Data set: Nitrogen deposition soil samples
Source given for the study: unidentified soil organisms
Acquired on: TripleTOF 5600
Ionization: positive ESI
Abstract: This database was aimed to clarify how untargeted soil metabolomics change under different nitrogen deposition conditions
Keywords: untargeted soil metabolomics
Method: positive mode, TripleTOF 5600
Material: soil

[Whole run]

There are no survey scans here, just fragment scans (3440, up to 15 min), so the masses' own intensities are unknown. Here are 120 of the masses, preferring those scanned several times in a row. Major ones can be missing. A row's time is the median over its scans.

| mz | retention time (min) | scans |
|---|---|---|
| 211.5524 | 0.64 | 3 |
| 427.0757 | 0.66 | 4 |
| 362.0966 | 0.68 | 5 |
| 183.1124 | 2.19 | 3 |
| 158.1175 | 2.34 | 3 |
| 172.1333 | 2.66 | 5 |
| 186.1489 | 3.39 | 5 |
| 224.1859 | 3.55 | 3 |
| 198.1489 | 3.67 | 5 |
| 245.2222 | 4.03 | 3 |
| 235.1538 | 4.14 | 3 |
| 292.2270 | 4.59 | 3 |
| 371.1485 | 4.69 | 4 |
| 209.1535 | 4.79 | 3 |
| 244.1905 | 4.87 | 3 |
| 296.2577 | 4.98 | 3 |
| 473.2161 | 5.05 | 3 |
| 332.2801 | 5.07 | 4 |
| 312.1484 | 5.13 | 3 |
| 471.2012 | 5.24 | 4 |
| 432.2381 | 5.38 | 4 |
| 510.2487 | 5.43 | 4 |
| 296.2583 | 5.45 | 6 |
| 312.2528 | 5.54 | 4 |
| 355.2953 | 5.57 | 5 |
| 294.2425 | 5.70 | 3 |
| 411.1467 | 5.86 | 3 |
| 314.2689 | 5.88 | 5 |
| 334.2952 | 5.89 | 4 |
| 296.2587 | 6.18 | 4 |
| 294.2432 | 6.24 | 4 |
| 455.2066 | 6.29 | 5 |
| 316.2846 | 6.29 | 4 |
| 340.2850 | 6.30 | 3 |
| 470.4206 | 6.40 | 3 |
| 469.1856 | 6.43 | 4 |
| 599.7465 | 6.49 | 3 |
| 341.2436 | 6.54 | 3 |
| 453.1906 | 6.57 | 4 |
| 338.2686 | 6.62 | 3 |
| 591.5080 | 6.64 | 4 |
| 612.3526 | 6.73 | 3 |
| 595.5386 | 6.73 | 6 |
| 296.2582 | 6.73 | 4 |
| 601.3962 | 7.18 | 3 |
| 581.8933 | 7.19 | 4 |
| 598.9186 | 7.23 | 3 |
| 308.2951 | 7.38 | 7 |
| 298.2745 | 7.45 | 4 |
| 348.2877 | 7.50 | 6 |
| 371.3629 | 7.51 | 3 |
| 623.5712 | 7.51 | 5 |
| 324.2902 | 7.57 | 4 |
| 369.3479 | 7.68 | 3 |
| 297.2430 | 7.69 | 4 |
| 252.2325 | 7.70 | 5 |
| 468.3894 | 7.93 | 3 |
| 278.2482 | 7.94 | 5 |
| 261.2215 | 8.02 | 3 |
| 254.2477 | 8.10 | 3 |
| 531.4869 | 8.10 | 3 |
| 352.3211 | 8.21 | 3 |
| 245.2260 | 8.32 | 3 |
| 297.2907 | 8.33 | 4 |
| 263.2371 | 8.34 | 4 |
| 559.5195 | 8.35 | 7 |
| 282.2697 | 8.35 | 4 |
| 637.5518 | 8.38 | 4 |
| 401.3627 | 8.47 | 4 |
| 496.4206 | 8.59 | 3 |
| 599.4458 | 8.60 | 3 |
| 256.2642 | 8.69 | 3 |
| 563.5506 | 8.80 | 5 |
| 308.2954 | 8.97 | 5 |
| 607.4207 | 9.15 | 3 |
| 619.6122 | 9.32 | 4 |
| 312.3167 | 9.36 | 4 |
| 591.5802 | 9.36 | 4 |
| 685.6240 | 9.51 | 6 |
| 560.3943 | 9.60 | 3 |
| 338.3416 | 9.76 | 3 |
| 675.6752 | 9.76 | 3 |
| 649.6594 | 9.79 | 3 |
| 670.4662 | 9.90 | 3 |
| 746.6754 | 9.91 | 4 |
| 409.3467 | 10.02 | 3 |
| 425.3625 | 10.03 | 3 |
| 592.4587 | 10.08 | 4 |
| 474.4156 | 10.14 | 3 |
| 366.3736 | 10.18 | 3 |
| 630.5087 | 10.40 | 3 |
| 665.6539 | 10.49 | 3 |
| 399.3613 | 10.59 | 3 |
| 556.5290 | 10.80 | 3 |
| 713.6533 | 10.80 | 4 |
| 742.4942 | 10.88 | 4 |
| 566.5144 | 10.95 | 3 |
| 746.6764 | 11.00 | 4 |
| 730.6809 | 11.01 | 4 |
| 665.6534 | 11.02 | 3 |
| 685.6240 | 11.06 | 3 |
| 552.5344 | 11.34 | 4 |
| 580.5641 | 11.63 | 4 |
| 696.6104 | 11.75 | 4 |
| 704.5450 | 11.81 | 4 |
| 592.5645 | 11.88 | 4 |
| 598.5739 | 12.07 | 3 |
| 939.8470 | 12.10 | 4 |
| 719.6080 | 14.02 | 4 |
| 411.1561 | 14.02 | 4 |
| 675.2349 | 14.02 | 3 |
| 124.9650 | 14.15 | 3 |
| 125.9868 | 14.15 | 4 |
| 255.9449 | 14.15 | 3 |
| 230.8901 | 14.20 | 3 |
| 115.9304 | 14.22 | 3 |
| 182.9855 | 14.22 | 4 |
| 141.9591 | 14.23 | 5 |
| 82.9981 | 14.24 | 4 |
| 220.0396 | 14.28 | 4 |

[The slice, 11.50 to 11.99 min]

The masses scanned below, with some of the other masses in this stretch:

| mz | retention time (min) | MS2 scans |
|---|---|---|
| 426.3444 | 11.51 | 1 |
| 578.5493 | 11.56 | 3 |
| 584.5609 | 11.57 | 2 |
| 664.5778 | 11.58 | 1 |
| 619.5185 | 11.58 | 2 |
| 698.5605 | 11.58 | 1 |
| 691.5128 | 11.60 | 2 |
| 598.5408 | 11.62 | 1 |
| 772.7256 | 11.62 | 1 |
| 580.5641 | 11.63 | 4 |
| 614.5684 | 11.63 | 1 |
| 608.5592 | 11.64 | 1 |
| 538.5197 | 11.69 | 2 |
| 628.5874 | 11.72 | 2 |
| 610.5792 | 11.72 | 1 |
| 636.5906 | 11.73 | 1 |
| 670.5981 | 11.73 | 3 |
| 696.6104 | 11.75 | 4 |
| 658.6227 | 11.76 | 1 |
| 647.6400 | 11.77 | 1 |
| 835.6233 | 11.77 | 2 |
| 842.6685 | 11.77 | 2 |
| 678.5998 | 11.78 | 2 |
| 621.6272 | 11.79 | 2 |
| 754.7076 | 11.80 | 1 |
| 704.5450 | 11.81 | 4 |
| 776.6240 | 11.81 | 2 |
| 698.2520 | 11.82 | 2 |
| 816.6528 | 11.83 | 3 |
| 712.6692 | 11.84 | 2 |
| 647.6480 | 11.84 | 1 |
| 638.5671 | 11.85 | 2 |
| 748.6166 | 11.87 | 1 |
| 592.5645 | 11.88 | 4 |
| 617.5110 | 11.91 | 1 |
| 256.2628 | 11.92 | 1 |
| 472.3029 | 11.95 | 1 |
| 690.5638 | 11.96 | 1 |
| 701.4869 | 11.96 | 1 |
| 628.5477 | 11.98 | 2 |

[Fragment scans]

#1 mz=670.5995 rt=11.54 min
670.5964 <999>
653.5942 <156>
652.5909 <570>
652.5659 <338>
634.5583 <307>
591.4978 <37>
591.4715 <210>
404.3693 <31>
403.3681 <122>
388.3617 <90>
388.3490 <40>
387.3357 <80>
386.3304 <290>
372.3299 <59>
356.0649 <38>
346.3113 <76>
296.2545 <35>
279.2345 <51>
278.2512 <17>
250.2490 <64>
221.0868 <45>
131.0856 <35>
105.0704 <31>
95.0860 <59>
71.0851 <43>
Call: Tentative composition C40H80NO6+. Confidence 0.88.
Peak assignments: 670.5964 = C40H80NO6+ (precursor); 652.5909 = C40H78NO5+; 386.3304 = C22H44NO4+; 346.3113 = C23H40NO+; 279.2345 = C18H31O2+; 131.0856 = C10H11+; 105.0704 = C8H9+; 95.0860 = C7H11+; 71.0851 = C5H11+

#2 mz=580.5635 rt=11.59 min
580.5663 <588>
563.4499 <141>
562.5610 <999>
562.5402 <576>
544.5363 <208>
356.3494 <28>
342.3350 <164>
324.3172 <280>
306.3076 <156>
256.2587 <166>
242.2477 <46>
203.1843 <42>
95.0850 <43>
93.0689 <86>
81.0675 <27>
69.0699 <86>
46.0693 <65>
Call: Likely the lipid Cer 37:1;O2 (C37H73NO3, [M+H]+).

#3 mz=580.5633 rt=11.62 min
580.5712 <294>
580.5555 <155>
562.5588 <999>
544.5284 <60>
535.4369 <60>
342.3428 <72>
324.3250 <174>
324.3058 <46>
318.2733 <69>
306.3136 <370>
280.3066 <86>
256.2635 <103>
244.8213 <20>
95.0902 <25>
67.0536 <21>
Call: A weak lead: Cer 37:1;O2, C37H73NO3, [M+H]+. Confidence 0.53.
Peak assignments: 580.5712 = C37H74NO3+ (precursor); 562.5588 = C37H72NO2+; 324.3250 = C21H42NO+; 306.3136 = C21H40N+; 256.2635 = C16H34NO+

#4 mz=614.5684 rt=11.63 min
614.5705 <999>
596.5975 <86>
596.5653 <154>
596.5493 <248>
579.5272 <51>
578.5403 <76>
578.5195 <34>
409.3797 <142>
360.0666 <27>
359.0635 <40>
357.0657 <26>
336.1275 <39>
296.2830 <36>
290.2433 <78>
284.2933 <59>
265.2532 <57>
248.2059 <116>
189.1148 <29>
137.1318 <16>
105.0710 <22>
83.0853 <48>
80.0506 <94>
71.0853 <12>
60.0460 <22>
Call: Low-mass fragments fit 105.0710 C8H9+, 83.0853 C6H11+, 80.0506 C5H6N+, 60.0460 C2H6NO+.

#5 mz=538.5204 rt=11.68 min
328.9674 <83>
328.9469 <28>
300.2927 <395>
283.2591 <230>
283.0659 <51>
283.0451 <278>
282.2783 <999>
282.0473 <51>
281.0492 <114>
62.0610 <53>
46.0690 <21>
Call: Ion C34H68NO3+, likely [M+H]+ of C34H67NO3; structure open. Confidence 0.97. Class: Fatty Acyls.
Peak assignments: 300.2927 = C18H38NO2+; 282.2783 = C18H36NO+; 62.0610 = C2H8NO+
Ranked candidates for C34H67NO3 [M+H]+: 2-(hexadecanoylamino)ethyl hexadecanoate, CCCCCCCCCCCCCCCC(=O)NCCOC(=O)CCCCCCCCCCCCCCC (0.50); CCCCCCCCCCCCCCCC(=O)NCCCCCCCCCCCCCCCCCC(=O)O (in silico) (0.03); not listed (0.47)

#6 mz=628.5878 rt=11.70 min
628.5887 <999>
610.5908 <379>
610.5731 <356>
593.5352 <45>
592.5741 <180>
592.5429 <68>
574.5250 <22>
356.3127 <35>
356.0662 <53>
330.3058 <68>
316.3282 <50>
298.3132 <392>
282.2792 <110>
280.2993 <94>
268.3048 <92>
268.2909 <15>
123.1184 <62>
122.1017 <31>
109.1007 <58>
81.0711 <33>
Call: Ion C38H78NO5+, likely [M+H]+ of C38H77NO5; structure open. Confidence 0.72. Class: Sphingolipids.
Peak assignments: 628.5887 = C38H78NO5+ (precursor); 610.5731 = C38H76NO4+; 298.3132 = C19H40NO+; 282.2792 = C18H36NO+; 280.2993 = C19H38N+; 123.1184 = C9H15+; 109.1007 = C8H13+; 81.0711 = C6H9+

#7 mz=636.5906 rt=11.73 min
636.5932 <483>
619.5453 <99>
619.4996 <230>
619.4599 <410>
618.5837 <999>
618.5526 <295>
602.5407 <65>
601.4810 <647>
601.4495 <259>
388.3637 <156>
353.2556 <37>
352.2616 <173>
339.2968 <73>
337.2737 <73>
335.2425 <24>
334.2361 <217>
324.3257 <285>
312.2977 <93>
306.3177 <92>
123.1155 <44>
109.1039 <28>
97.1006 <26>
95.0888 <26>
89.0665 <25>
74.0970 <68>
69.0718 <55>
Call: Tentative composition C40H78NO4+.

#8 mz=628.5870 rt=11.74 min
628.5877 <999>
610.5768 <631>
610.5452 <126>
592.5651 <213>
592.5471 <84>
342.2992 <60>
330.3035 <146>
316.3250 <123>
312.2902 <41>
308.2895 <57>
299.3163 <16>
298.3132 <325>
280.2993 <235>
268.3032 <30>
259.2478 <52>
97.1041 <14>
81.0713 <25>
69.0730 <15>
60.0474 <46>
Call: Lipid Cer 38:0;O4 (C38H77NO5, [M+H]+); chains and positions are not fixed. Confidence 0.92.
Peak assignments: 628.5877 = C38H78NO5+ (precursor); 610.5768 = C38H76NO4+; 592.5651 = C38H74NO3+; 342.2992 = C20H40NO3+; 330.3035 = C19H40NO3+; 312.2902 = C19H38NO2+; 298.3132 = C19H40NO+; 280.2993 = C19H38N+

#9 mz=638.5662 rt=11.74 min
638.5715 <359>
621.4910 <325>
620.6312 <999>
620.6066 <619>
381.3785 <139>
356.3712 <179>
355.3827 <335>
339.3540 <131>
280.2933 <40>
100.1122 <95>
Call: Tentative composition C39H76NO5+. A better scan would help confirm this.

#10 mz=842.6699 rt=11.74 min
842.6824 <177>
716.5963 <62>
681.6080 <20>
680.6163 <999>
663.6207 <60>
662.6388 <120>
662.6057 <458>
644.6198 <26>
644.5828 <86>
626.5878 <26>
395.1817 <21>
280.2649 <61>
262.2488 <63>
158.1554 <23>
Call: Likely the lipid HexCer 42:2;O4 (C48H91NO10, [M+H]+). Confidence 0.76.
Peak assignments: 680.6163 = C42H82NO5+; 662.6057 = C42H80NO4+; 644.5828 = C38H78NO6+; 280.2649 = C18H34NO+

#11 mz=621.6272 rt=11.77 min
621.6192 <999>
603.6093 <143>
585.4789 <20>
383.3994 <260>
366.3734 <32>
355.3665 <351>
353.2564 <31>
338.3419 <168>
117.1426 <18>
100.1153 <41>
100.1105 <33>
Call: Tentative formulas, best first: C40H81N2O2+ 0.08.

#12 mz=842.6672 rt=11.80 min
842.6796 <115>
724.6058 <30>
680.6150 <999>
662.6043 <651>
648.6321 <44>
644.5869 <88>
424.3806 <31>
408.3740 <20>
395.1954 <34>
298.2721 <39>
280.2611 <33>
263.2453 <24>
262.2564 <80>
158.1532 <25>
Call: A weak lead: HexCer 42:2;O4, C48H91NO10, [M+H]+. Confidence 0.54.
Peak assignments: 842.6796 = C48H92NO10+ (precursor); 680.6150 = C42H82NO5+; 662.6043 = C42H80NO4+; 648.6321 = C42H82NO3+; 644.5869 = C38H78NO6+

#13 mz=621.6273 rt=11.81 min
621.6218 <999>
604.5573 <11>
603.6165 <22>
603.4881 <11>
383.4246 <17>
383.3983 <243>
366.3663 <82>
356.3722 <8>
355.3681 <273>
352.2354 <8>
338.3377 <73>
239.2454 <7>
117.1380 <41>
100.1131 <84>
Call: Tentative formulas, best first: C40H81N2O2+ 0.52. Top candidate: [M+H]+ of C40H80N2O2. Assuming C40H81N2O2+: assigned ions: 603.6165 C40H79N2O+, 383.4246 C26H55O+, 383.3983 C24H51N2O+, 355.3681 C22H47N2O+, 117.1380 C6H17N2+, 100.1131 C6H14N+.

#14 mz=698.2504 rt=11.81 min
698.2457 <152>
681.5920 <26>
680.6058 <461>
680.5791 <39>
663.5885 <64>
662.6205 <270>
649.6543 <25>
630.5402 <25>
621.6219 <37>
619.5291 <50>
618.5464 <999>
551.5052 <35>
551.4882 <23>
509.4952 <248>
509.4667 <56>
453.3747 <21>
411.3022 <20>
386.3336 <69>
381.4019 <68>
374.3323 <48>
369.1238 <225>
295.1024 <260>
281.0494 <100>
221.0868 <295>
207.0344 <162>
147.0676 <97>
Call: Likely siloxane background ion. A better scan would help confirm this. Confidence 0.93.

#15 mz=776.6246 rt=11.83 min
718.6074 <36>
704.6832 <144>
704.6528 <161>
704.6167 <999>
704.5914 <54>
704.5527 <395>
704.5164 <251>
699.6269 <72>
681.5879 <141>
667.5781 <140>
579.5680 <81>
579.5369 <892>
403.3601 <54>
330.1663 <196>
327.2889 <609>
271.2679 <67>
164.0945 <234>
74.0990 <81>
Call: Lipid: MGDG 17:0_17:0 (C43H82O10, [M+NH4]+).
Peak assignments: 579.5680 = C38H75O3+; 579.5369 = C37H71O4+; 403.3601 = C27H47O2+; 327.2889 = C20H39O3+

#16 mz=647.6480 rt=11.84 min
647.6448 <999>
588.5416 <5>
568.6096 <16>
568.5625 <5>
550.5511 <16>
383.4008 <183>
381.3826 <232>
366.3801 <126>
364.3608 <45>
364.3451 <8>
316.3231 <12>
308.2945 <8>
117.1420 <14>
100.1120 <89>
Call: Ion C42H83N2O2+, likely [M+H]+ of C42H82N2O2; structure open. Confidence 0.92. Class: Fatty Acyls.
Peak assignments: 647.6448 = C42H83N2O2+ (precursor); 550.5511 = C36H72NO2+; 383.4008 = C24H51N2O+; 381.3826 = C24H49N2O+; 364.3608 = C24H46NO+; 316.3231 = C19H42NO2+; 100.1120 = C6H14N+
Ranked candidates for C42H82N2O2 [M+H]+: CCCCCCCCC=CCCCCCCCC(=O)NCCCCC(C)NC(=O)CCCCCCCCCCCCCCCCC (0.20); CCCCCCCCC=CCCCCCCCC(=O)NCCCCCCNC(=O)CCCCCCCCCCCCCCCCC (in silico) (0.13); not listed (0.67)

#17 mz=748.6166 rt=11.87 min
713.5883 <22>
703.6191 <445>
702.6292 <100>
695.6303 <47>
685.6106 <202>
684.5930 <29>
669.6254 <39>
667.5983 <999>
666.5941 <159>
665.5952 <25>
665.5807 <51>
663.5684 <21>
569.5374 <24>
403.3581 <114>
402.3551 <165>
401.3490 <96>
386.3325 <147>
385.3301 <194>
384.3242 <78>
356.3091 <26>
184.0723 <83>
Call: Tentative formulas, best first: C42H87NO7P+ 0.18.

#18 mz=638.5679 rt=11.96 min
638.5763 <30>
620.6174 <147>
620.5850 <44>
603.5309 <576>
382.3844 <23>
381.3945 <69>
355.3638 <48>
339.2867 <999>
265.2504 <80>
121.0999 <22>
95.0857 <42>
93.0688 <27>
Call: Ion C39H76NO5+, likely [M+NH4]+ of C39H72O5; structure open. Confidence 0.96. Class: Glycerolipids.
Peak assignments: 638.5763 = C39H76NO5+ (precursor); 603.5309 = C39H71O4+; 339.2867 = C21H39O3+; 265.2504 = C18H33O+; 95.0857 = C7H11+

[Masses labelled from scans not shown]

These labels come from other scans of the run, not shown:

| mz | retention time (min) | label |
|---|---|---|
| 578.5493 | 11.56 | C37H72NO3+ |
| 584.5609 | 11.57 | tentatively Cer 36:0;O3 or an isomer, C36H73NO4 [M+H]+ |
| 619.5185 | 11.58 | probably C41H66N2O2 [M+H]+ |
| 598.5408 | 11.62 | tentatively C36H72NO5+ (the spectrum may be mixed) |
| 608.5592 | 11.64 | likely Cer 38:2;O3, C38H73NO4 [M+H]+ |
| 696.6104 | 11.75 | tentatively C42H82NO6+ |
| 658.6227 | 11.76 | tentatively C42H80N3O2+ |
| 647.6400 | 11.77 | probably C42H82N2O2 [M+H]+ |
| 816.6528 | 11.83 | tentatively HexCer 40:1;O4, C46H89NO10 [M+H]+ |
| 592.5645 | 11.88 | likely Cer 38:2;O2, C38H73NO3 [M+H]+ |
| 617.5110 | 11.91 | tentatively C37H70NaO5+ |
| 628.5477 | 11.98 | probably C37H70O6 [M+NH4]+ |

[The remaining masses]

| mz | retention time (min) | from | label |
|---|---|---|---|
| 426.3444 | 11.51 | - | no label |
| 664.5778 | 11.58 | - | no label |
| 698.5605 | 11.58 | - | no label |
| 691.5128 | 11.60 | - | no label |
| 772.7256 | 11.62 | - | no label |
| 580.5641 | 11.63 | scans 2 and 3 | likely Cer 37:1;O2, C37H73NO3 [M+H]+ |
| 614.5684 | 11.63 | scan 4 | no label |
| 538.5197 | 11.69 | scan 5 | probably C34H67NO3 [M+H]+ |
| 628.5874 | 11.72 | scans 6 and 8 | Cer 38:0;O4, C38H77NO5 [M+H]+ |
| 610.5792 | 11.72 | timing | probably [M+H-H2O]+ of the molecule that gives 628.5874 (Cer 38:0;O4) |
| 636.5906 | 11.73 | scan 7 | tentatively C40H78NO4+ |
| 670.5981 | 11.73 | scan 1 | tentatively C40H80NO6+ |
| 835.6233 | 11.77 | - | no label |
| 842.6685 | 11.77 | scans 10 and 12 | likely HexCer 42:2;O4, C48H91NO10 [M+H]+ |
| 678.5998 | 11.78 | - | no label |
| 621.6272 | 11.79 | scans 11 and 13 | no label |
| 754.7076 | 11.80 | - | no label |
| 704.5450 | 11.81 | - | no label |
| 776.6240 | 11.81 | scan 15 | MGDG 17:0_17:0, C43H82O10 [M+NH4]+ |
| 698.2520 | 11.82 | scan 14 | probably a siloxane background ion |
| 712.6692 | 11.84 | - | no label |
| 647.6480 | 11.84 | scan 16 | probably C42H82N2O2 [M+H]+ |
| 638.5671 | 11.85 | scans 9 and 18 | probably C39H72O5 [M+NH4]+ |
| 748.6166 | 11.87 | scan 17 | no label |
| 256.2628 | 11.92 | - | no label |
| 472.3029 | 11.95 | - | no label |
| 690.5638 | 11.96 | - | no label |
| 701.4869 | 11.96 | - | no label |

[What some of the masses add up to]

- At 11.72 min, 2 masses probably come from one molecule, Cer 38:0;O4 (C38H77NO5): 628.5874 [M+H]+ and 610.5792 [M+H-H2O]+.